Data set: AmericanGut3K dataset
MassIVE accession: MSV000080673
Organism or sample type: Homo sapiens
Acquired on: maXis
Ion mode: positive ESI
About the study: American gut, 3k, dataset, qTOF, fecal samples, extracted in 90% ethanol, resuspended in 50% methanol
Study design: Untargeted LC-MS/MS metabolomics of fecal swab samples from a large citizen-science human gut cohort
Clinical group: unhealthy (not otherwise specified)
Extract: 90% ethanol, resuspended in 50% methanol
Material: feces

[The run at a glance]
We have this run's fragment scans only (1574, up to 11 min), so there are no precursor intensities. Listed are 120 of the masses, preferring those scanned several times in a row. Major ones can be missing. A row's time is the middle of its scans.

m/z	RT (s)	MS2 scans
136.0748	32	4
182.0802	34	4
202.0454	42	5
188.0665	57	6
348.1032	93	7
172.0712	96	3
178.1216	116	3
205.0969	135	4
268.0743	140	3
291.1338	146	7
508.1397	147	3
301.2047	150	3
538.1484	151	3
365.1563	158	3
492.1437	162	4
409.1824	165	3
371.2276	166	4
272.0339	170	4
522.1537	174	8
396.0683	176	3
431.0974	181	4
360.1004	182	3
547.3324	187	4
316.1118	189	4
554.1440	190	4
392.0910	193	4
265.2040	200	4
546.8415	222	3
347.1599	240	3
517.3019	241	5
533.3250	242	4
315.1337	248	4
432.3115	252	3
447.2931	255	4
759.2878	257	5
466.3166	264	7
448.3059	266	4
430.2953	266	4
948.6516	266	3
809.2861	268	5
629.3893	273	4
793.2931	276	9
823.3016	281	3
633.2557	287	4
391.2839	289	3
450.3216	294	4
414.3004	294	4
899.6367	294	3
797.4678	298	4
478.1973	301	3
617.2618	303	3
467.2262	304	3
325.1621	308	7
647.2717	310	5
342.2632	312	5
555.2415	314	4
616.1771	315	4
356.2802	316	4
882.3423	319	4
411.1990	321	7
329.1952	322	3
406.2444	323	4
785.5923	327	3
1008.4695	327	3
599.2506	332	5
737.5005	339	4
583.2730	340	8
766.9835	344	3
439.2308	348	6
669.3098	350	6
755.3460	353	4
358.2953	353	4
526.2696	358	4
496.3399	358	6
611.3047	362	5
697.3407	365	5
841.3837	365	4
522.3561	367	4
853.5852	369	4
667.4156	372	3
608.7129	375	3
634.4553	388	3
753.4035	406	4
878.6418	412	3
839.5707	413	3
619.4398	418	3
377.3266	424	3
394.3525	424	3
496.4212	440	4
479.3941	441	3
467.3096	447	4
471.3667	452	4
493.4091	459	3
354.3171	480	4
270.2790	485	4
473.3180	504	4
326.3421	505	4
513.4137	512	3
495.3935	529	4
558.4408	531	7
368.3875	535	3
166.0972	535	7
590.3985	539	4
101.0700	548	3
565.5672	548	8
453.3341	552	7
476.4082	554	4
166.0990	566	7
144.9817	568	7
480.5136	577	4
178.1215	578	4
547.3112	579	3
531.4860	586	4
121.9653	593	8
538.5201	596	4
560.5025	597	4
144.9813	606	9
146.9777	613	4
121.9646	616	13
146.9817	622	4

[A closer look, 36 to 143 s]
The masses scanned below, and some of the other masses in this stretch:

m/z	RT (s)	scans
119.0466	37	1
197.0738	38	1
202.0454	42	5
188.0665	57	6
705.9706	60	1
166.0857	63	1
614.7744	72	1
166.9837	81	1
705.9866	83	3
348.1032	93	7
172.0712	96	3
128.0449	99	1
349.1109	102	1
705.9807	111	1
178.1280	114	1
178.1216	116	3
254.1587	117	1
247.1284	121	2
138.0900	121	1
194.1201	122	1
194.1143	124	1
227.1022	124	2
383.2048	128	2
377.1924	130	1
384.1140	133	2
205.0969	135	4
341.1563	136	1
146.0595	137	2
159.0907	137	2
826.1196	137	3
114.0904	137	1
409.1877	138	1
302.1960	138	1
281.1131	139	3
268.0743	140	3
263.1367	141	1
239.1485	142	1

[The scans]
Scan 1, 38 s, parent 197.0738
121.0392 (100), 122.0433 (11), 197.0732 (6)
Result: Ranked ion formulas (unconfirmed): C9H13N2OS+ 0.13.

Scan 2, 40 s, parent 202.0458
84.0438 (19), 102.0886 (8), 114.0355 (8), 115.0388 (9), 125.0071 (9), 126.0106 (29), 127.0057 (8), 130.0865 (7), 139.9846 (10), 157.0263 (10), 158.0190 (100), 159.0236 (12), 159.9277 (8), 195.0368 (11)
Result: Tentative composition C6H8N3O5+.
Assigned peaks: m/z 84.0438 C4H6NO+ | m/z 115.0388 C5H7O3+ | m/z 139.9846 C4N2O4+• | m/z 158.0190 C4H4N3O4+

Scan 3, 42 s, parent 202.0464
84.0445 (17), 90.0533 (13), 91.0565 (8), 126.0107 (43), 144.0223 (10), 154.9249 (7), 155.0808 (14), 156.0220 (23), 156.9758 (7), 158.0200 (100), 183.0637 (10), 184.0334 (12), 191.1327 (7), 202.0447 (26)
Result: Small ions: 84.0445 C4H6NO+. Possible markers: 84.0445 (glutamate or glutamine fragment).

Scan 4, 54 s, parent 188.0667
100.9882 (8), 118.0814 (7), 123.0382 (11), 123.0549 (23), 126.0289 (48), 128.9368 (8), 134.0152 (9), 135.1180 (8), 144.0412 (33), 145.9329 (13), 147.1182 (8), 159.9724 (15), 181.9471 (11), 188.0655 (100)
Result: Tentative composition C6H10N3O4+.

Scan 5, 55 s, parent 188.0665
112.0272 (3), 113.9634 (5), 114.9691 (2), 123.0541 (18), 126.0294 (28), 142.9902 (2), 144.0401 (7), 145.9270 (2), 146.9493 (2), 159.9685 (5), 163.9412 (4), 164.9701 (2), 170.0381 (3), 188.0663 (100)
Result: C6H10N3O4+; most likely C6H9N3O4 as [M+H]+. No structure assigned.
Assigned peaks: m/z 112.0272 C4H4N2O2+• | m/z 126.0294 C4H4N3O2+ | m/z 144.0401 C4H6N3O3+ | m/z 188.0663 C6H10N3O4+ precursor
Chance of each structure for C6H9N3O4 [M+H]+: 0.46 Hydroxymetronidazole, O=[N+]([O-])c1cnc(CO)n1CCO | 0.54 other

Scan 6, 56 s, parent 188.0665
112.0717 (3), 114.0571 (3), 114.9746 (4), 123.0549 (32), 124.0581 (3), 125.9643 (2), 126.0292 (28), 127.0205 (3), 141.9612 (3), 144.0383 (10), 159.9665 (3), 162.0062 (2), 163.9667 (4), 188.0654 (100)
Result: Composition C6H10N3O4+; not identified further.

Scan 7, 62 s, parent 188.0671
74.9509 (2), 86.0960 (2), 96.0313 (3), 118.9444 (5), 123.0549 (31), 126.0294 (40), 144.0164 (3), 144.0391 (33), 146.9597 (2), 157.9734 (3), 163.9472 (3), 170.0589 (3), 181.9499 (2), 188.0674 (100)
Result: C6H10N3O4+; most likely C6H9N3O4 as [M+H]+. No structure assigned. A better scan would help confirm this.
Assigned peaks: m/z 126.0294 C4H4N3O2+ | m/z 144.0391 C4H6N3O3+ | m/z 188.0674 C6H10N3O4+ precursor
Chance of each structure for C6H9N3O4 [M+H]+: 0.43 Hydroxymetronidazole, O=[N+]([O-])c1cnc(CO)n1CCO | 0.57 other

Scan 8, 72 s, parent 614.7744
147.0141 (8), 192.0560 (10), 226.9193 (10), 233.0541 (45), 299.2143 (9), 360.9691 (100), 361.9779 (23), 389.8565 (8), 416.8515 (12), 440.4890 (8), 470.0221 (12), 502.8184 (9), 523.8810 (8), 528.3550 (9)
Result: Reads as inorganic or metal-containing ion.

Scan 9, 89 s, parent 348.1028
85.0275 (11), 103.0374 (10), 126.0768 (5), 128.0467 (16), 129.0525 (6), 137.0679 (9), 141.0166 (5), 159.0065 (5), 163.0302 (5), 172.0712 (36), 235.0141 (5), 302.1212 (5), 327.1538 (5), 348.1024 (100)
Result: Tentative composition C12H18N3O9+. A better scan would help confirm this.
Assigned peaks: m/z 85.0275 C4H5O2+ | m/z 141.0166 C4H3N3O3+• | m/z 172.0712 C6H10N3O3+ | m/z 348.1024 C12H18N3O9+ precursor
Chance of each structure for C12H17N3O9 [M+H]+: 0.25 Cc1ncc([N+](=O)[O-])n1CCOC1OC(C(=O)O)C(O)C(O)C1O | 0.03 Cc1nc([N+](=O)[O-])cn1CCOC1OC(C(=O)O)C(O)C(O)C1O (in silico) | 0.72 other

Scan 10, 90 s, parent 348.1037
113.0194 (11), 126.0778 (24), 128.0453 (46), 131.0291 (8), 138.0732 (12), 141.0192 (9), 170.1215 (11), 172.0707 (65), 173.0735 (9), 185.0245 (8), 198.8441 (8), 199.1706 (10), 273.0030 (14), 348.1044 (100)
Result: C12H18N3O9+; most likely C12H17N3O9 as [M+H]+. No structure assigned.
Assigned peaks: m/z 128.0453 C4H6N3O2+ | m/z 172.0707 C6H10N3O3+ | m/z 348.1044 C12H18N3O9+ precursor
Chance of each structure for C12H17N3O9 [M+H]+: 0.39 Cc1ncc([N+](=O)[O-])n1CCOC1OC(C(=O)O)C(O)C(O)C1O | 0.04 Cc1nc([N+](=O)[O-])cn1CCOC1OC(C(=O)O)C(O)C(O)C1O (in silico) | 0.57 other

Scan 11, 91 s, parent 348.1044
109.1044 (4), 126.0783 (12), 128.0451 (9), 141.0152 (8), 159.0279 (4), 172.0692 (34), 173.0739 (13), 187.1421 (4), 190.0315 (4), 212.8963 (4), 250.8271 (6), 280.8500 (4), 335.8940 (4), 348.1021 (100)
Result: Tentative composition C12H18N3O9+. A better scan would help confirm this.

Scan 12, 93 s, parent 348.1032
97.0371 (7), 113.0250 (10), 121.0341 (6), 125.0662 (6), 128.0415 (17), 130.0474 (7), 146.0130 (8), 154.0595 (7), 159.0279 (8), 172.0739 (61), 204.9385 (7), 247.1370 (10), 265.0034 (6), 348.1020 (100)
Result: Composition C12H18N3O9+; not identified further. A better scan would help confirm this.

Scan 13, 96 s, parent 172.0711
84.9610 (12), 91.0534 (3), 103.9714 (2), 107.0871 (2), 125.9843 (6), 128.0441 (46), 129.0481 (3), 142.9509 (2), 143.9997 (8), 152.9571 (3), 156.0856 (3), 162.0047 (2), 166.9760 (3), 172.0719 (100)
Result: Composition C6H10N3O3+; not identified further. A better scan would help confirm this.

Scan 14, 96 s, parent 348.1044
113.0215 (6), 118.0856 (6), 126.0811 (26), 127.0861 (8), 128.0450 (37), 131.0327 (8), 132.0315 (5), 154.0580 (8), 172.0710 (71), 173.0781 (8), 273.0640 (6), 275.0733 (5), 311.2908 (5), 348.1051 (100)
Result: [M+H]+ of C12H17N3O9; probably Cc1ncc([N+](=O)[O-])n1CCOC1OC(C(=O)O)C(O)C(O)C1O or a near isomer. Likely class: Organooxygen compounds.
Assigned peaks: m/z 118.0856 C5H12NO2+ | m/z 128.0450 C4H6N3O2+ | m/z 131.0327 C5H7O4+ | m/z 172.0710 C6H10N3O3+ | m/z 348.1051 C12H18N3O9+ precursor

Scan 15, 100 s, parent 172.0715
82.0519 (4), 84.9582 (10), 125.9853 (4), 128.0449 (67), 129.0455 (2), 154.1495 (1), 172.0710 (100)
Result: [M+H]+ of C6H9N3O3: Metronidazole, Cc1ncc([N+](=O)[O-])n1CCO. Likely class: Azoles. A better scan would help confirm this.
Assigned peaks: m/z 128.0449 C4H6N3O2+ | m/z 172.0710 C6H10N3O3+ precursor
Chance of each structure for C6H9N3O3 [M+H]+: 0.91 Metronidazole, Cc1ncc([N+](=O)[O-])n1CCO | 0.09 other

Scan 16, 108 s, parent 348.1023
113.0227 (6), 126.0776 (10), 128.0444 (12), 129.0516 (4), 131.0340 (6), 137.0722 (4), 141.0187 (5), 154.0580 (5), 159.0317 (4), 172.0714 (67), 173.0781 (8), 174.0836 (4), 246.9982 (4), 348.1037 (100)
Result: Small ions: 172.0714 C6H10N3O3+, 131.0340 C5H7O4+, 113.0227 C5H5O3+.

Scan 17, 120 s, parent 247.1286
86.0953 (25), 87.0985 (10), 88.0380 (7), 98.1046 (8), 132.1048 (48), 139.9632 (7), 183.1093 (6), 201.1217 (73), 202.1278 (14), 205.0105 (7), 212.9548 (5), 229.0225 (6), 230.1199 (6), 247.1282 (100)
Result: Tentative composition C10H19N2O5+. This ion alone may not settle the call.

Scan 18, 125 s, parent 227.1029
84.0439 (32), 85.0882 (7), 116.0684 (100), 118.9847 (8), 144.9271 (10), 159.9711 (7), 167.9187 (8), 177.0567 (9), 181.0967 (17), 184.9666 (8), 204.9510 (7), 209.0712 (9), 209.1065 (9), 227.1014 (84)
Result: C10H15N2O4+; most likely C10H14N2O4 as [M+H]+. No structure assigned.

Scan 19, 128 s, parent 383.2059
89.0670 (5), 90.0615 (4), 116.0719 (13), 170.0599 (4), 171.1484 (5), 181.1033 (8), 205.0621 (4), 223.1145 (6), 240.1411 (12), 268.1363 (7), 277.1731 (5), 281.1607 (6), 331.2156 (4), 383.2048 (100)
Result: Small ions: 171.1484 C9H19N2O+.

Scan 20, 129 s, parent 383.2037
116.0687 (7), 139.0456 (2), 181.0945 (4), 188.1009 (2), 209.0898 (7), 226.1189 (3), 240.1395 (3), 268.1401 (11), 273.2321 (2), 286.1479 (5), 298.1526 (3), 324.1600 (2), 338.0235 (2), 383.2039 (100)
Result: Unknown.

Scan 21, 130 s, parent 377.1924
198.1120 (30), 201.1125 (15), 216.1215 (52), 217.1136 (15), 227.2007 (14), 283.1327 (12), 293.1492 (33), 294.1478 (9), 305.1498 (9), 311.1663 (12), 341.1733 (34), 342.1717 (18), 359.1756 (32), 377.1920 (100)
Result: Composition C16H29N2O8+; not identified further. A better scan would help confirm this.

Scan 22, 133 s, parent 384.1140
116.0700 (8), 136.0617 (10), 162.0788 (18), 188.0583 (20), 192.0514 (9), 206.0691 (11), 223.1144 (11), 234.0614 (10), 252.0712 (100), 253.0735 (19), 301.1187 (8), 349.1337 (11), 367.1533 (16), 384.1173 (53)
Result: Losses from the precursor: C5H8O4 to 252.0712. Small ions: 136.0617 C5H6N5+, 116.0700 C5H10NO2+. Ranked ion formulas (unconfirmed): C16H23N3O4PS+ 0.11. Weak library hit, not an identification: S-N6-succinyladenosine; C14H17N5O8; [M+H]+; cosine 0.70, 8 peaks.

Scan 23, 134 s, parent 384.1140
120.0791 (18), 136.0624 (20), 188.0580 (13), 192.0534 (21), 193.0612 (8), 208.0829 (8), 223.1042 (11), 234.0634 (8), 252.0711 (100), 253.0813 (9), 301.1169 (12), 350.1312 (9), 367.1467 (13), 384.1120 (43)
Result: Tentatively S-N6-succinyladenosine, O=C(O)CC(Nc1ncnc2c1ncn2C1OC(CO)C(O)C1O)C(=O)O (C14H17N5O8, [M+H]+). A better scan would help confirm this.
Assigned peaks: m/z 188.0580 C10H8N2O2+• | m/z 192.0534 C9H8N2O3+• | m/z 193.0612 C9H9N2O3+ | m/z 208.0829 C8H10N5O2+ | m/z 252.0711 C8H14NO8+ | m/z 253.0813 C11H13N2O5+ | m/z 384.1120 C14H18N5O8+ precursor
Chance of each structure for C14H17N5O8 [M+H]+: 0.66 S-N6-succinyladenosine, O=C(O)CC(Nc1ncnc2c1ncn2C1OC(CO)C(O)C1O)C(=O)O | 0.34 other

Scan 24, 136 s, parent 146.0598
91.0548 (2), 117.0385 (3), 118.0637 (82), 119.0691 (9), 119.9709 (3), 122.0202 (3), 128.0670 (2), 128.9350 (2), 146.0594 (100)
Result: Tentative composition C9H8NO+. A better scan would help confirm this.

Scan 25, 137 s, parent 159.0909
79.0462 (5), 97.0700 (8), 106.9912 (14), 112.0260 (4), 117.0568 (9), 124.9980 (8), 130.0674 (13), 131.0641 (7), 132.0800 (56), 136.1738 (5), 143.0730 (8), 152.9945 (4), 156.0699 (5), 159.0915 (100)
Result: Losses from the precursor: HCN to 132.0800. Small ions: 132.0800 C9H10N+.

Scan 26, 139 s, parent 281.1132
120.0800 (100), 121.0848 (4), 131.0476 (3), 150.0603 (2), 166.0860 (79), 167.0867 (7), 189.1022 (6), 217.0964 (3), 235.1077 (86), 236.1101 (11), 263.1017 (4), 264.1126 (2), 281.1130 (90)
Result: Tentatively beta-aspartyl-phenylalanine, NC(CC(=O)NC(Cc1ccccc1)C(=O)O)C(=O)O (C13H16N2O5, [M+H]+).
Assigned peaks: m/z 120.0800 C8H10N+ | m/z 166.0860 C9H12NO2+ | m/z 189.1022 C11H13N2O+ | m/z 235.1077 C12H15N2O3+ | m/z 263.1017 C13H15N2O4+ | m/z 281.1130 C13H17N2O5+ precursor
Chance of each structure for C13H16N2O5 [M+H]+: 0.59 beta-aspartyl-phenylalanine, NC(CC(=O)NC(Cc1ccccc1)C(=O)O)C(=O)O | 0.05 Asp-Phe, NC(CC(=O)O)C(=O)NC(Cc1ccccc1)C(=O)O | 0.36 other

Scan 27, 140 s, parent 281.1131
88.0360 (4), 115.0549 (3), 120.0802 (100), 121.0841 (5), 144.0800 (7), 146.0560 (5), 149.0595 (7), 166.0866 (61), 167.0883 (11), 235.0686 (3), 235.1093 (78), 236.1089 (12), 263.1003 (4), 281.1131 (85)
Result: C13H17N2O5+; most likely C13H16N2O5 as [M+H]+. No structure assigned. Likely class: Carboxylic acids and derivatives. A better scan would help confirm this.
Assigned peaks: m/z 120.0802 C8H10N+ | m/z 144.0800 C10H10N+ | m/z 149.0595 C9H9O2+ | m/z 166.0866 C9H12NO2+ | m/z 281.1131 C13H17N2O5+ precursor
Chance of each structure for C13H16N2O5 [M+H]+: 0.23 Asp-Phe, NC(CC(=O)O)C(=O)NC(Cc1ccccc1)C(=O)O | 0.12 H-phe-asp-oh, NC(Cc1ccccc1)C(=O)NC(CC(=O)O)C(=O)O | 0.10 beta-aspartyl-phenylalanine, NC(CC(=O)NC(Cc1ccccc1)C(=O)O)C(=O)O | 0.03 COC(=O)NCC(=O)NC(Cc1ccccc1)C(=O)O | 0.52 other

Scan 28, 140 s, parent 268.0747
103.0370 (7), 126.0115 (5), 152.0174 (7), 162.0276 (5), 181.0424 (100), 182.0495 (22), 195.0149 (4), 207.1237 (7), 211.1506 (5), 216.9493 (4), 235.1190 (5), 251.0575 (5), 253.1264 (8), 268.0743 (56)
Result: Tentative composition C11H14N3O3S+.
Assigned peaks: m/z 126.0115 C4H4N3S+ | m/z 181.0424 C8H9N2OS+ | m/z 182.0495 C8H10N2OS+• | m/z 268.0743 C11H14N3O3S+ precursor

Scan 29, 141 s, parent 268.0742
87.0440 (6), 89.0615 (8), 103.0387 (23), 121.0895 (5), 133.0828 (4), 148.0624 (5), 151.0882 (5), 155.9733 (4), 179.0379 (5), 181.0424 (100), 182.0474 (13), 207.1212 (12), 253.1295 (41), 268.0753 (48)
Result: Small ions: 103.0387 C4H7O3+, 87.0440 C4H7O2+.

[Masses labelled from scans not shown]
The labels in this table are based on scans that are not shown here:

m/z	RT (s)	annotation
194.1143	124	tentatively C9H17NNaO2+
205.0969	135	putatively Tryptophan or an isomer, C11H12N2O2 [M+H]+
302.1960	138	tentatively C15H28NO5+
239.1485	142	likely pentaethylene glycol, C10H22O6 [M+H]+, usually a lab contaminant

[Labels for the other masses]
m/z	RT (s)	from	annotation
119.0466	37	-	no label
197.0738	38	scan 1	no label
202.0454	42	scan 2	tentatively C6H8N3O5+
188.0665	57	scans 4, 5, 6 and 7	probably C6H9N3O4 [M+H]+
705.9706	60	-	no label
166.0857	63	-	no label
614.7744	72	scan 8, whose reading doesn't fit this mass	no label
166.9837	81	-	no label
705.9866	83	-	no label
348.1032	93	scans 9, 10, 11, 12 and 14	likely Cc1ncc([N+](=O)[O-])n1CCOC1OC(C(=O)O)C(O)C(O)C1O or an isomer, C12H17N3O9 [M+H]+
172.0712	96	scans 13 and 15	likely Metronidazole, C6H9N3O3 [M+H]+
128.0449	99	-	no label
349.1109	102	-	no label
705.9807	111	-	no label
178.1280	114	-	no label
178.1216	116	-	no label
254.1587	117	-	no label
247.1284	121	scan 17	tentatively C10H19N2O5+
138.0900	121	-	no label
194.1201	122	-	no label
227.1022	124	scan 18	probably C10H14N2O4 [M+H]+
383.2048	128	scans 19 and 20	no label
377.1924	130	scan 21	probably C16H29N2O8+
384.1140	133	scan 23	tentatively S-N6-succinyladenosine, C14H17N5O8 [M+H]+
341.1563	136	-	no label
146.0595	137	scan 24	tentatively C9H8NO+
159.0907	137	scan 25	no label
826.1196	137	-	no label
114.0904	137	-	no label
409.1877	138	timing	probably [2M+H]+ of the molecule that gives 205.0969 (putatively Tryptophan or an isomer)
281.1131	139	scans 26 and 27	tentatively beta-aspartyl-phenylalanine, C13H16N2O5 [M+H]+
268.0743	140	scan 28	tentatively C11H14N3O3S+
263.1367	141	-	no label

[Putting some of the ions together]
- At 135 s, 2 masses probably come from one molecule, putatively Tryptophan or an isomer (C11H12N2O2): 205.0969 [M+H]+ and 409.1877 [2M+H]+.